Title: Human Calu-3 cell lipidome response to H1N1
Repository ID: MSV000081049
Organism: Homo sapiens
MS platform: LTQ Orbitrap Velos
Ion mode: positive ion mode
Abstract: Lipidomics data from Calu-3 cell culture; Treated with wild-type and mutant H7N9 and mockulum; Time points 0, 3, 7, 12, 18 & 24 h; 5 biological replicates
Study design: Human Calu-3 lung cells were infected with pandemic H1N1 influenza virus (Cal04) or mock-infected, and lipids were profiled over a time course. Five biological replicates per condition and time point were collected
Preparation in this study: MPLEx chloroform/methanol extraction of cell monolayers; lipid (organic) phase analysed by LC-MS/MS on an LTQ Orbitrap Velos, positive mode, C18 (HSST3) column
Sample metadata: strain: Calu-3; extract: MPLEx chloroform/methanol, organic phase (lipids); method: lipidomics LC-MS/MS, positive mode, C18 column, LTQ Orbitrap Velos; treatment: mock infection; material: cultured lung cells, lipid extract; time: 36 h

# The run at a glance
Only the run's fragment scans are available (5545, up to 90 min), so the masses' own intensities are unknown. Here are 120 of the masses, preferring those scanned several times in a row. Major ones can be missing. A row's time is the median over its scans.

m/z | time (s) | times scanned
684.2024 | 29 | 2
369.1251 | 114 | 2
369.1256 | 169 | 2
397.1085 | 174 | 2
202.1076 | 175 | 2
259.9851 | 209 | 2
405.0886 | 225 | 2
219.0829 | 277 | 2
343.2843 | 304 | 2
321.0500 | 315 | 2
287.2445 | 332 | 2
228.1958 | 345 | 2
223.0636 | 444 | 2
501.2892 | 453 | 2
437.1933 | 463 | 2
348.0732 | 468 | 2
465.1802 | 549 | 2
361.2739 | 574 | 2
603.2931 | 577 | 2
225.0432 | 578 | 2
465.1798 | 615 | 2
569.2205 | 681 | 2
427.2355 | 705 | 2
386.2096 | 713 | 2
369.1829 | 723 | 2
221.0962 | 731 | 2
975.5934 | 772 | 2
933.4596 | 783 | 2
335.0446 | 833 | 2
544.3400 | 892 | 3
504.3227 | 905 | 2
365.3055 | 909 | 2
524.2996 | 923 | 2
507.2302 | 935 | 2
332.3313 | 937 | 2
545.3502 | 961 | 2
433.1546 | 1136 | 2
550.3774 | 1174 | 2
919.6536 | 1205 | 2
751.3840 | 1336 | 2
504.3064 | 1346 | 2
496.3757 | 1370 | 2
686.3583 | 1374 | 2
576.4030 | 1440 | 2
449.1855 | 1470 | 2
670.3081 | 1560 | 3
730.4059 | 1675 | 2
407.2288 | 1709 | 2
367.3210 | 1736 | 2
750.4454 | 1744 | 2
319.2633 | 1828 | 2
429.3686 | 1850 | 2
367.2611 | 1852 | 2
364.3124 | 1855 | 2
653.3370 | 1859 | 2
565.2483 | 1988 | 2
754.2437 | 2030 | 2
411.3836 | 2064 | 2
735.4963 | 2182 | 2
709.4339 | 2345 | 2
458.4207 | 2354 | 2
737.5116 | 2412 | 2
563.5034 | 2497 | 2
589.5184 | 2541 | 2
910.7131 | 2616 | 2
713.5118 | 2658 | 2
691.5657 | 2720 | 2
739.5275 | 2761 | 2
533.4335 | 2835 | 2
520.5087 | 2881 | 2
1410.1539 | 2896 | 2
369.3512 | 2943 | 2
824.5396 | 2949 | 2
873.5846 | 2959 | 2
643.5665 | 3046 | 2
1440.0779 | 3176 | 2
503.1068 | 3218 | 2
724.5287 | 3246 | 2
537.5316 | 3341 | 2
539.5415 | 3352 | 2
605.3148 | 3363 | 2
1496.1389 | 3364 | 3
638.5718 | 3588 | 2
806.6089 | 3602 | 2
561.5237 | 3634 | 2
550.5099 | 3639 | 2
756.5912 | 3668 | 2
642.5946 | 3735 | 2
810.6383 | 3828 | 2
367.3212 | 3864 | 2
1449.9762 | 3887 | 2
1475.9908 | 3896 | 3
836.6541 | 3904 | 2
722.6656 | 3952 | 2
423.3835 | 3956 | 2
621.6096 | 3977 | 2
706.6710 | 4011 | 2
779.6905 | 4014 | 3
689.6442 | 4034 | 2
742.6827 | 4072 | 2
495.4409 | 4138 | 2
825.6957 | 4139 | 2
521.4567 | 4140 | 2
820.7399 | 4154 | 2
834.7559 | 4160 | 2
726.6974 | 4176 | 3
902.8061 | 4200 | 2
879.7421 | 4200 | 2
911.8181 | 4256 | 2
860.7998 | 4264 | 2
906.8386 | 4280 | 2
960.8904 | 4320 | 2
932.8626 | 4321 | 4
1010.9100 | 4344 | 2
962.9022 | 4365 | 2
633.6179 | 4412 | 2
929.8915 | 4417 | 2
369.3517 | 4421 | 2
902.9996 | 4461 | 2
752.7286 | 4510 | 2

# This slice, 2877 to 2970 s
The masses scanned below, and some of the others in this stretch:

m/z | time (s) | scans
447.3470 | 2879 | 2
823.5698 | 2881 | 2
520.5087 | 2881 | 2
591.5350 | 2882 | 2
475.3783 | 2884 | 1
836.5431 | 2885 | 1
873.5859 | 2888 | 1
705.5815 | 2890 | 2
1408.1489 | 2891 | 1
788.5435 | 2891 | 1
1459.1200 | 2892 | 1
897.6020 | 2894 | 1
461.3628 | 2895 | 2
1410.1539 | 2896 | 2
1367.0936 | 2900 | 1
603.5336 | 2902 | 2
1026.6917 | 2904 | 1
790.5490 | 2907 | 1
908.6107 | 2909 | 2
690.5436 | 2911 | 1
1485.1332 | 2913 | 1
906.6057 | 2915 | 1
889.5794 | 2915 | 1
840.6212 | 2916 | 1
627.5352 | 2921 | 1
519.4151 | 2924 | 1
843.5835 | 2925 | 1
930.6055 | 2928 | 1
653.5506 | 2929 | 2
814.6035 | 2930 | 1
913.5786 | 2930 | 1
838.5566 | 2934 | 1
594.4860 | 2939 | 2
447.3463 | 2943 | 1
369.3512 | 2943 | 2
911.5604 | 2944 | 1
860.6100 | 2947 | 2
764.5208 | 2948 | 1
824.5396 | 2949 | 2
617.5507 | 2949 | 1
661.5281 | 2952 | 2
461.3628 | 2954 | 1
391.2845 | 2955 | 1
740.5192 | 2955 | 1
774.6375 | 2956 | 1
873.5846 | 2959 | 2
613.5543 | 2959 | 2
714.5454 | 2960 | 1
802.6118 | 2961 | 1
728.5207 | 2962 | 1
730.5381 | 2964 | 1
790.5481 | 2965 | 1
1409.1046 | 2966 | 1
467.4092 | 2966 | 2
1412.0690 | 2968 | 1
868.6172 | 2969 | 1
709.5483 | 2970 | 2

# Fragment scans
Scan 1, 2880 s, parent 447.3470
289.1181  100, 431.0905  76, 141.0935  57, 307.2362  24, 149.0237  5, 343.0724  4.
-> Tentative composition C28H47O4+. Some main peaks are unassigned, so the spectrum may be mixed.

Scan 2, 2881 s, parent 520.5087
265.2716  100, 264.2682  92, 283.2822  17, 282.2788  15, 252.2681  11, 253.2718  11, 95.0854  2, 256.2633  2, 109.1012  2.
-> The fragments point to ceramide: Cer 18:1;O2/16:0, C34H67NO3, [M+H-H2O]+. Double-bond positions are not determined.
Annotated peaks:
252.2681 = C17H34N+
264.2682 = C18H34N+
282.2788 = C18H36NO+

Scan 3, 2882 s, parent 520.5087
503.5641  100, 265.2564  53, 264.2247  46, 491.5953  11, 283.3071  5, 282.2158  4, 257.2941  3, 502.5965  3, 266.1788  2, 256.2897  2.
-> Tentative composition C34H66NO2+. Some main peaks are unassigned, so the spectrum may be mixed.

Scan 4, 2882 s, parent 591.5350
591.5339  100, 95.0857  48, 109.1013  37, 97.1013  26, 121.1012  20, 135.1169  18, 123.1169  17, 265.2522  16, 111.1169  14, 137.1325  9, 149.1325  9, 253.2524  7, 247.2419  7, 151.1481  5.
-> The ion is C38H71O4+.
Annotated peaks:
95.0857 = C7H11+
97.1013 = C7H13+
109.1013 = C8H13+
111.1169 = C8H15+
121.1012 = C9H13+
123.1169 = C9H15+
135.1169 = C10H15+
137.1325 = C10H17+
149.1325 = C11H17+
151.1481 = C11H19+
247.2419 = C18H31+
253.2524 = C17H33O+
265.2522 = C18H33O+
591.5339 = precursor

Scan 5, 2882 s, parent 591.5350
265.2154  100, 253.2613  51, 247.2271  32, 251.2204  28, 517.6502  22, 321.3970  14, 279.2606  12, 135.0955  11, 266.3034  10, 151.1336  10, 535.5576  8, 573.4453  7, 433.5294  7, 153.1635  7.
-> The ion is C38H71O4+.

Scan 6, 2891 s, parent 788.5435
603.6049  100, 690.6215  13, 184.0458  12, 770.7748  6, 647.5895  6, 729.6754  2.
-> Tentative composition C42H79NO10P+. Class: Glycerophospholipids.
Annotated peaks:
184.0458 = C4H10NO7+
603.6049 = C41H79O2+

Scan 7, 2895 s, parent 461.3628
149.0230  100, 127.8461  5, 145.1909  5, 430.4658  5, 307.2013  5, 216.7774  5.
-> Tentative composition C29H49O4+.
Annotated peaks:
149.0230 = C8H5O3+
Chance of each structure for C29H48O4 [M+H]+:
1-O-decyl 2-O-undecyl benzene-1,2-dicarboxylate, CCCCCCCCCCCOC(=O)c1ccccc1C(=O)OCCCCCCCCCC, p=22%
1-O-decyl 2-O-(9-methyldecyl) benzene-1,2-dicarboxylate, CCCCCCCCCCOC(=O)c1ccccc1C(=O)OCCCCCCCCC(C)C, p=9%
2-O-(8-methylnonyl) 1-O-undecyl benzene-1,2-dicarboxylate, CCCCCCCCCCCOC(=O)c1ccccc1C(=O)OCCCCCCCC(C)C, p=5%
CCCCCCCCCCCCCCOC(=O)c1ccccc1C(=O)OC(C)CCC(C)C, p=4%
something else, p=60%

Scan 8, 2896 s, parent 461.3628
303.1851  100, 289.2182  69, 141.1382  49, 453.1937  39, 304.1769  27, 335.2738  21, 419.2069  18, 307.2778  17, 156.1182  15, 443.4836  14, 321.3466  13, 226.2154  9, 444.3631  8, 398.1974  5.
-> Tentative composition C29H49O4+. This scan alone may not settle the call. Some main peaks are unassigned, so the spectrum may be mixed.

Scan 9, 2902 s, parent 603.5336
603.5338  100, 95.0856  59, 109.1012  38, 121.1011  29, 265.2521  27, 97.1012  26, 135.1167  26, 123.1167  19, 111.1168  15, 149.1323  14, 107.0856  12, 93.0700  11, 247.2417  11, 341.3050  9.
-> Ion C39H71O4+, likely [M+H-H2O]+ of C39H72O5; structure open.
Annotated peaks:
93.0700 = C7H9+
95.0856 = C7H11+
97.1012 = C7H13+
107.0856 = C8H11+
109.1012 = C8H13+
111.1168 = C8H15+
121.1011 = C9H13+
123.1167 = C9H15+
135.1167 = C10H15+
149.1323 = C11H17+
247.2417 = C18H31+
265.2521 = C18H33O+
341.3050 = C21H41O3+
603.5338 = precursor

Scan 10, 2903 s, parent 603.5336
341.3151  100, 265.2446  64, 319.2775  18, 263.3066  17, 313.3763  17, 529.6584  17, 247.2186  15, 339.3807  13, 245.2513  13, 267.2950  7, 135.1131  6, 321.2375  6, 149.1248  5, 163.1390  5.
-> The ion is C39H71O4+. This scan alone may not settle the call.

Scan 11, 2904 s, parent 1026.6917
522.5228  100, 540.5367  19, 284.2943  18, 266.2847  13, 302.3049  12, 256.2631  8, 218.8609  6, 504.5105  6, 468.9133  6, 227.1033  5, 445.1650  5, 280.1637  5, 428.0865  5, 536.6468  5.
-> Tentative composition C52H100NO18+. Some main peaks are unassigned, so the spectrum may be mixed.

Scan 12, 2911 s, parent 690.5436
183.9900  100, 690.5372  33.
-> Tentative composition C38H77NO7P+. This scan alone may not settle the call. Some main peaks are unassigned, so the spectrum may be mixed.

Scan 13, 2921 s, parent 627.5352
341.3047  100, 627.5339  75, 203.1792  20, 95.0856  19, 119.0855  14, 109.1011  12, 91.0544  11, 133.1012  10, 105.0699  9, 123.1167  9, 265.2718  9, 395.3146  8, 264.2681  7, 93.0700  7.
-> Tentative composition C41H71O4+.
Annotated peaks:
91.0544 = C7H7+
93.0700 = C7H9+
95.0856 = C7H11+
105.0699 = C8H9+
109.1011 = C8H13+
119.0855 = C9H11+
123.1167 = C9H15+
133.1012 = C10H13+
203.1792 = C15H23+
341.3047 = C21H41O3+
395.3146 = C24H43O4+
627.5339 = precursor

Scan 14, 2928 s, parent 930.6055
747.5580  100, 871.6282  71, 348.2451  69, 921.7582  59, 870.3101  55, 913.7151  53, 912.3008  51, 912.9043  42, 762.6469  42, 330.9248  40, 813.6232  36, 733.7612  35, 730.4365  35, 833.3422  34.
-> Tentative composition C49H89NO13P+. This ion alone may not settle the call.

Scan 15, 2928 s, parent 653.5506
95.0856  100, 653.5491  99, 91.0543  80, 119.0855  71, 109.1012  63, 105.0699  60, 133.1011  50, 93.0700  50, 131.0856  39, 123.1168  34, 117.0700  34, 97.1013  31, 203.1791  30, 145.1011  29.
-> The ion is C43H73O4+. Class: Glycerolipids.
Annotated peaks:
91.0543 = C7H7+
93.0700 = C7H9+
95.0856 = C7H11+
97.1013 = C7H13+
105.0699 = C8H9+
109.1012 = C8H13+
117.0700 = C9H9+
119.0855 = C9H11+
123.1168 = C9H15+
131.0856 = C10H11+
133.1011 = C10H13+
145.1011 = C11H13+
203.1791 = C15H23+
653.5491 = precursor

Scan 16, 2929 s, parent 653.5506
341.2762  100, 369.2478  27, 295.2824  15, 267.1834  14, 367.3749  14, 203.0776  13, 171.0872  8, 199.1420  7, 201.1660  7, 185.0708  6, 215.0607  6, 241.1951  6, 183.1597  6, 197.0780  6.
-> The ion is C43H73O4+. This scan alone may not settle the call. Some main peaks are unassigned, so the spectrum may be mixed.

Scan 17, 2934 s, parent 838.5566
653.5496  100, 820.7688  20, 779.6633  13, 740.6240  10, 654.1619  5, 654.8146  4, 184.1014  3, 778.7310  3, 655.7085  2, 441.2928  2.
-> phosphatidylserine; PS 40:5; C46H80NO10P; [M+H]+.

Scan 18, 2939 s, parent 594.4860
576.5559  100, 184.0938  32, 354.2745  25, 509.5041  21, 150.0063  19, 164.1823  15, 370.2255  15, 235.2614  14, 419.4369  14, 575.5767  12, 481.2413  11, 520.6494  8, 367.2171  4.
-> The ion is C32H69NO6P+. This scan alone may not settle the call.

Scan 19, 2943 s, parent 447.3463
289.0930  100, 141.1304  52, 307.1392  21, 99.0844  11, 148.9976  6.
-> Tentative composition C28H47O4+. This scan alone may not settle the call. Some main peaks are unassigned, so the spectrum may be mixed.

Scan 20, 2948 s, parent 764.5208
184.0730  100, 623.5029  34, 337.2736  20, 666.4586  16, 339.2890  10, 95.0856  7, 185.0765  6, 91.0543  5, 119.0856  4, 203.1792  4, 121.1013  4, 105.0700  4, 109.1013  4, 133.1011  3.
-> The ion is C43H75NO8P+. Class: Glycerophospholipids.
Annotated peaks:
91.0543 = C7H7+
95.0856 = C7H11+
119.0856 = C9H11+
184.0730 = C5H15NO4P+
337.2736 = C21H37O3+
339.2890 = C21H39O3+
623.5029 = C41H67O4+

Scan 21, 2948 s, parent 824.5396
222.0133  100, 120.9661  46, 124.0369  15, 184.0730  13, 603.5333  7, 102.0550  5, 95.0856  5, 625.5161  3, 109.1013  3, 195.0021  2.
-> Ion C43H80NNaO10P+, likely [M+Na]+ of C43H80NO10P; structure open. Class: Glycerophospholipids.
Annotated peaks:
95.0856 = C7H11+
102.0550 = C4H8NO2+
124.0369 = C4H7NNaO2+
222.0133 = C4H10NNaO6P+
Chance of each structure for C43H80NO10P [M+Na]+:
CCCCCCCCC=CCCCCCCCC(=O)OCC(COP(=O)(O)OCC(N)C(=O)OC)OC(=O)CCCCCCCC=CCCCCCCCC, p=25%
CCCCCCCCC=CCCCCCCCC(=O)OCC(COP(=O)(O)OCCNCC(=O)O)OC(=O)CCCCCCCC=CCCCCCCCC (in silico), p=5%
something else, p=70%

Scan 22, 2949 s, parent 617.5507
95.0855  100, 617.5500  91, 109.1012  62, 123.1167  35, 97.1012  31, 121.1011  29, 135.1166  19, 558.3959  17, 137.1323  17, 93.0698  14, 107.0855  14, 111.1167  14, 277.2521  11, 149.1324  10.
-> The ion is C40H73O4+.
Annotated peaks:
93.0698 = C7H9+
95.0855 = C7H11+
97.1012 = C7H13+
107.0855 = C8H11+
109.1012 = C8H13+
111.1167 = C8H15+
121.1011 = C9H13+
123.1167 = C9H15+
135.1166 = C10H15+
137.1323 = C10H17+
149.1324 = C11H17+
277.2521 = C19H33O+
617.5500 = precursor

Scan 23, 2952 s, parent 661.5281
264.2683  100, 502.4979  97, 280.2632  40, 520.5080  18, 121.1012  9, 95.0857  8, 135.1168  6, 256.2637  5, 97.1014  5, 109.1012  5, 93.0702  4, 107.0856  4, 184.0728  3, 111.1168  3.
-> Probably PE-Cer 34:1;O2, C36H73N2O6P, as [M+H]+.
Annotated peaks:
93.0702 = C7H9+
95.0857 = C7H11+
97.1014 = C7H13+
109.1012 = C8H13+
121.1012 = C9H13+
135.1168 = C10H15+
256.2637 = C16H34NO+
264.2683 = C18H34N+
280.2632 = C18H34NO+
502.4979 = C34H64NO+
520.5080 = C34H66NO2+

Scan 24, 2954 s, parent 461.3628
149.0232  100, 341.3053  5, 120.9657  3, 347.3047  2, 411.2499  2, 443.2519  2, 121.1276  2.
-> Ion C29H49O4+, likely [M+H]+ of C29H48O4; structure open. This scan alone may not settle the call.
Annotated peaks:
149.0232 = C8H5O3+
341.3053 = C21H41O3+
Chance of each structure for C29H48O4 [M+H]+:
1-O-decyl 2-O-undecyl benzene-1,2-dicarboxylate, CCCCCCCCCCCOC(=O)c1ccccc1C(=O)OCCCCCCCCCC, p=12%
2-henicosoxycarbonylbenzoic acid, CCCCCCCCCCCCCCCCCCCCCOC(=O)c1ccccc1C(=O)O, p=4%
1-O-octyl 2-O-tridecyl benzene-1,2-dicarboxylate, CCCCCCCCCCCCCOC(=O)c1ccccc1C(=O)OCCCCCCCC, p=3%
something else, p=81%

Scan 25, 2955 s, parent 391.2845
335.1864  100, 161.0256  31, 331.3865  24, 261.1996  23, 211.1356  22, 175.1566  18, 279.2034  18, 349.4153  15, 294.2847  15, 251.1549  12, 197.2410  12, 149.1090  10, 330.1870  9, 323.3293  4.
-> Tentative composition C24H39O4+. This scan alone may not settle the call.

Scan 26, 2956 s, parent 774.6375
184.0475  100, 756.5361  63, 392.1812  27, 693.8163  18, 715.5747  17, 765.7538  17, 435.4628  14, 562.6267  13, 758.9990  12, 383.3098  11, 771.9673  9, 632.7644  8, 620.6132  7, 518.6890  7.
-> Tentative composition C44H89NO7P+. Some main peaks are unassigned, so the spectrum may be mixed.

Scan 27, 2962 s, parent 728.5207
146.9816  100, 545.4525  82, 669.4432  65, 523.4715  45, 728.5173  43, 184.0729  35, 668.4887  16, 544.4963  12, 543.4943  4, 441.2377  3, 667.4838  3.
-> Ion C38H76NNaO8P+, likely [M+Na]+ of C38H76NO8P; structure open. Class: Glycerophospholipids.
Annotated peaks:
146.9816 = C2H5NaO4P+
545.4525 = C33H62NaO4+
728.5173 = precursor

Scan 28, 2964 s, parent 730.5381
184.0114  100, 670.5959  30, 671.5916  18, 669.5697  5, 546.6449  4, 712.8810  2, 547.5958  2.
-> Tentative composition C40H77NO8P+. This scan alone may not settle the call.

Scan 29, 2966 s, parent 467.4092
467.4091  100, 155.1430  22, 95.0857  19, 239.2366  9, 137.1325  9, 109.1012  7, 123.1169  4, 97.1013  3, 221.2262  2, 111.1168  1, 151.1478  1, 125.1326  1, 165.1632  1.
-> Tentative composition C29H55O4+.
Annotated peaks:
95.0857 = C7H11+
97.1013 = C7H13+
109.1012 = C8H13+
111.1168 = C8H15+
123.1169 = C9H15+
125.1326 = C9H17+
137.1325 = C10H17+
151.1478 = C11H19+
155.1430 = C10H19O+
221.2262 = C16H29+
239.2366 = C16H31O+
467.4091 = precursor

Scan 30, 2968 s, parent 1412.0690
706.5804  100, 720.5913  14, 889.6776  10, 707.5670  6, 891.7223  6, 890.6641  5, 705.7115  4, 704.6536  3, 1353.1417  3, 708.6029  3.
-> Tentative composition C76H153N2O16P2+. This ion alone may not settle the call. Some main peaks are unassigned, so the spectrum may be mixed.

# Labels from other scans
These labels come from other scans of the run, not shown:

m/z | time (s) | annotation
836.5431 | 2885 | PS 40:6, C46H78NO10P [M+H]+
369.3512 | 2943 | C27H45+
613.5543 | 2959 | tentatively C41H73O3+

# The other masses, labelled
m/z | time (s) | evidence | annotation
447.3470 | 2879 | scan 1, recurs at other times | tentatively C28H47O4+ (the spectrum may be mixed) (perhaps background, or a peak's tail)
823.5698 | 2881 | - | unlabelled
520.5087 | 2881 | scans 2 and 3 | Cer 18:1;O2/16:0, C34H67NO3 [M+H-H2O]+
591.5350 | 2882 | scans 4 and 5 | C38H71O4+
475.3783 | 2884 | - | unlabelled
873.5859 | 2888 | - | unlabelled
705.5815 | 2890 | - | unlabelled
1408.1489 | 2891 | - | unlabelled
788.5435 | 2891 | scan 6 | tentatively C42H79NO10P+
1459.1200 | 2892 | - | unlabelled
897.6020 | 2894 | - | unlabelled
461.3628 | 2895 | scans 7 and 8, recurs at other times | tentatively C29H49O4+ (perhaps background, or a peak's tail)
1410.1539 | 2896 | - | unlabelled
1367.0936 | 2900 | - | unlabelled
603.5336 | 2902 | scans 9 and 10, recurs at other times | probably C39H72O5 [M+H-H2O]+ (perhaps background, or a peak's tail)
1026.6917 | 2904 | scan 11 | tentatively C52H100NO18+ (the spectrum may be mixed)
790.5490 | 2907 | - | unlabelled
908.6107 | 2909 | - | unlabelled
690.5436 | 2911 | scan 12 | tentatively C38H77NO7P+ (the spectrum may be mixed)
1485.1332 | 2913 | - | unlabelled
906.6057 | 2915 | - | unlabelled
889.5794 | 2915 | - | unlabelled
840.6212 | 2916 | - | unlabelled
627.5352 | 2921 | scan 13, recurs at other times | tentatively C41H71O4+ (perhaps background, or a peak's tail)
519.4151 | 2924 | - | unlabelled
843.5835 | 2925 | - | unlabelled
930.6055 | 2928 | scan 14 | tentatively C49H89NO13P+
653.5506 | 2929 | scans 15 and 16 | C43H73O4+
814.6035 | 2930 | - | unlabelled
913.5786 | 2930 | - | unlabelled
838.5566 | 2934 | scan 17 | PS 40:5, C46H80NO10P [M+H]+
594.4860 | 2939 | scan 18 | probably C32H69NO6P+
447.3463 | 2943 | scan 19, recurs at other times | tentatively C28H47O4+ (the spectrum may be mixed) (perhaps background, or a peak's tail)
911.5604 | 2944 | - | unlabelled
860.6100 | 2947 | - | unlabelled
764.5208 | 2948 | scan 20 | C43H75NO8P+
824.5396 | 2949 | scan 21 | probably C43H80NO10P [M+Na]+
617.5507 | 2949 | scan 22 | C40H73O4+
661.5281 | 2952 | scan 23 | likely PE-Cer 34:1;O2, C36H73N2O6P [M+H]+
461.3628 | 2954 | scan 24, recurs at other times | probably C29H48O4 [M+H]+ (perhaps background, or a peak's tail)
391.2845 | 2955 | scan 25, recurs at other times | tentatively C24H39O4+ (perhaps background, or a peak's tail)
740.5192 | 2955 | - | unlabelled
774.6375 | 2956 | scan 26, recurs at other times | tentatively C44H89NO7P+ (the spectrum may be mixed) (perhaps background, or a peak's tail)
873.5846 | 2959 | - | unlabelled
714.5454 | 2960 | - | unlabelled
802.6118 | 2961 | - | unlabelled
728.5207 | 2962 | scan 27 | probably C38H76NO8P [M+Na]+
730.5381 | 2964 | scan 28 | tentatively C40H77NO8P+
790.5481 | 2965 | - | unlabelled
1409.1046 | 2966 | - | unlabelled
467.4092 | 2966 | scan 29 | tentatively C29H55O4+
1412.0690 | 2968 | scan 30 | tentatively C76H153N2O16P2+ (the spectrum may be mixed)
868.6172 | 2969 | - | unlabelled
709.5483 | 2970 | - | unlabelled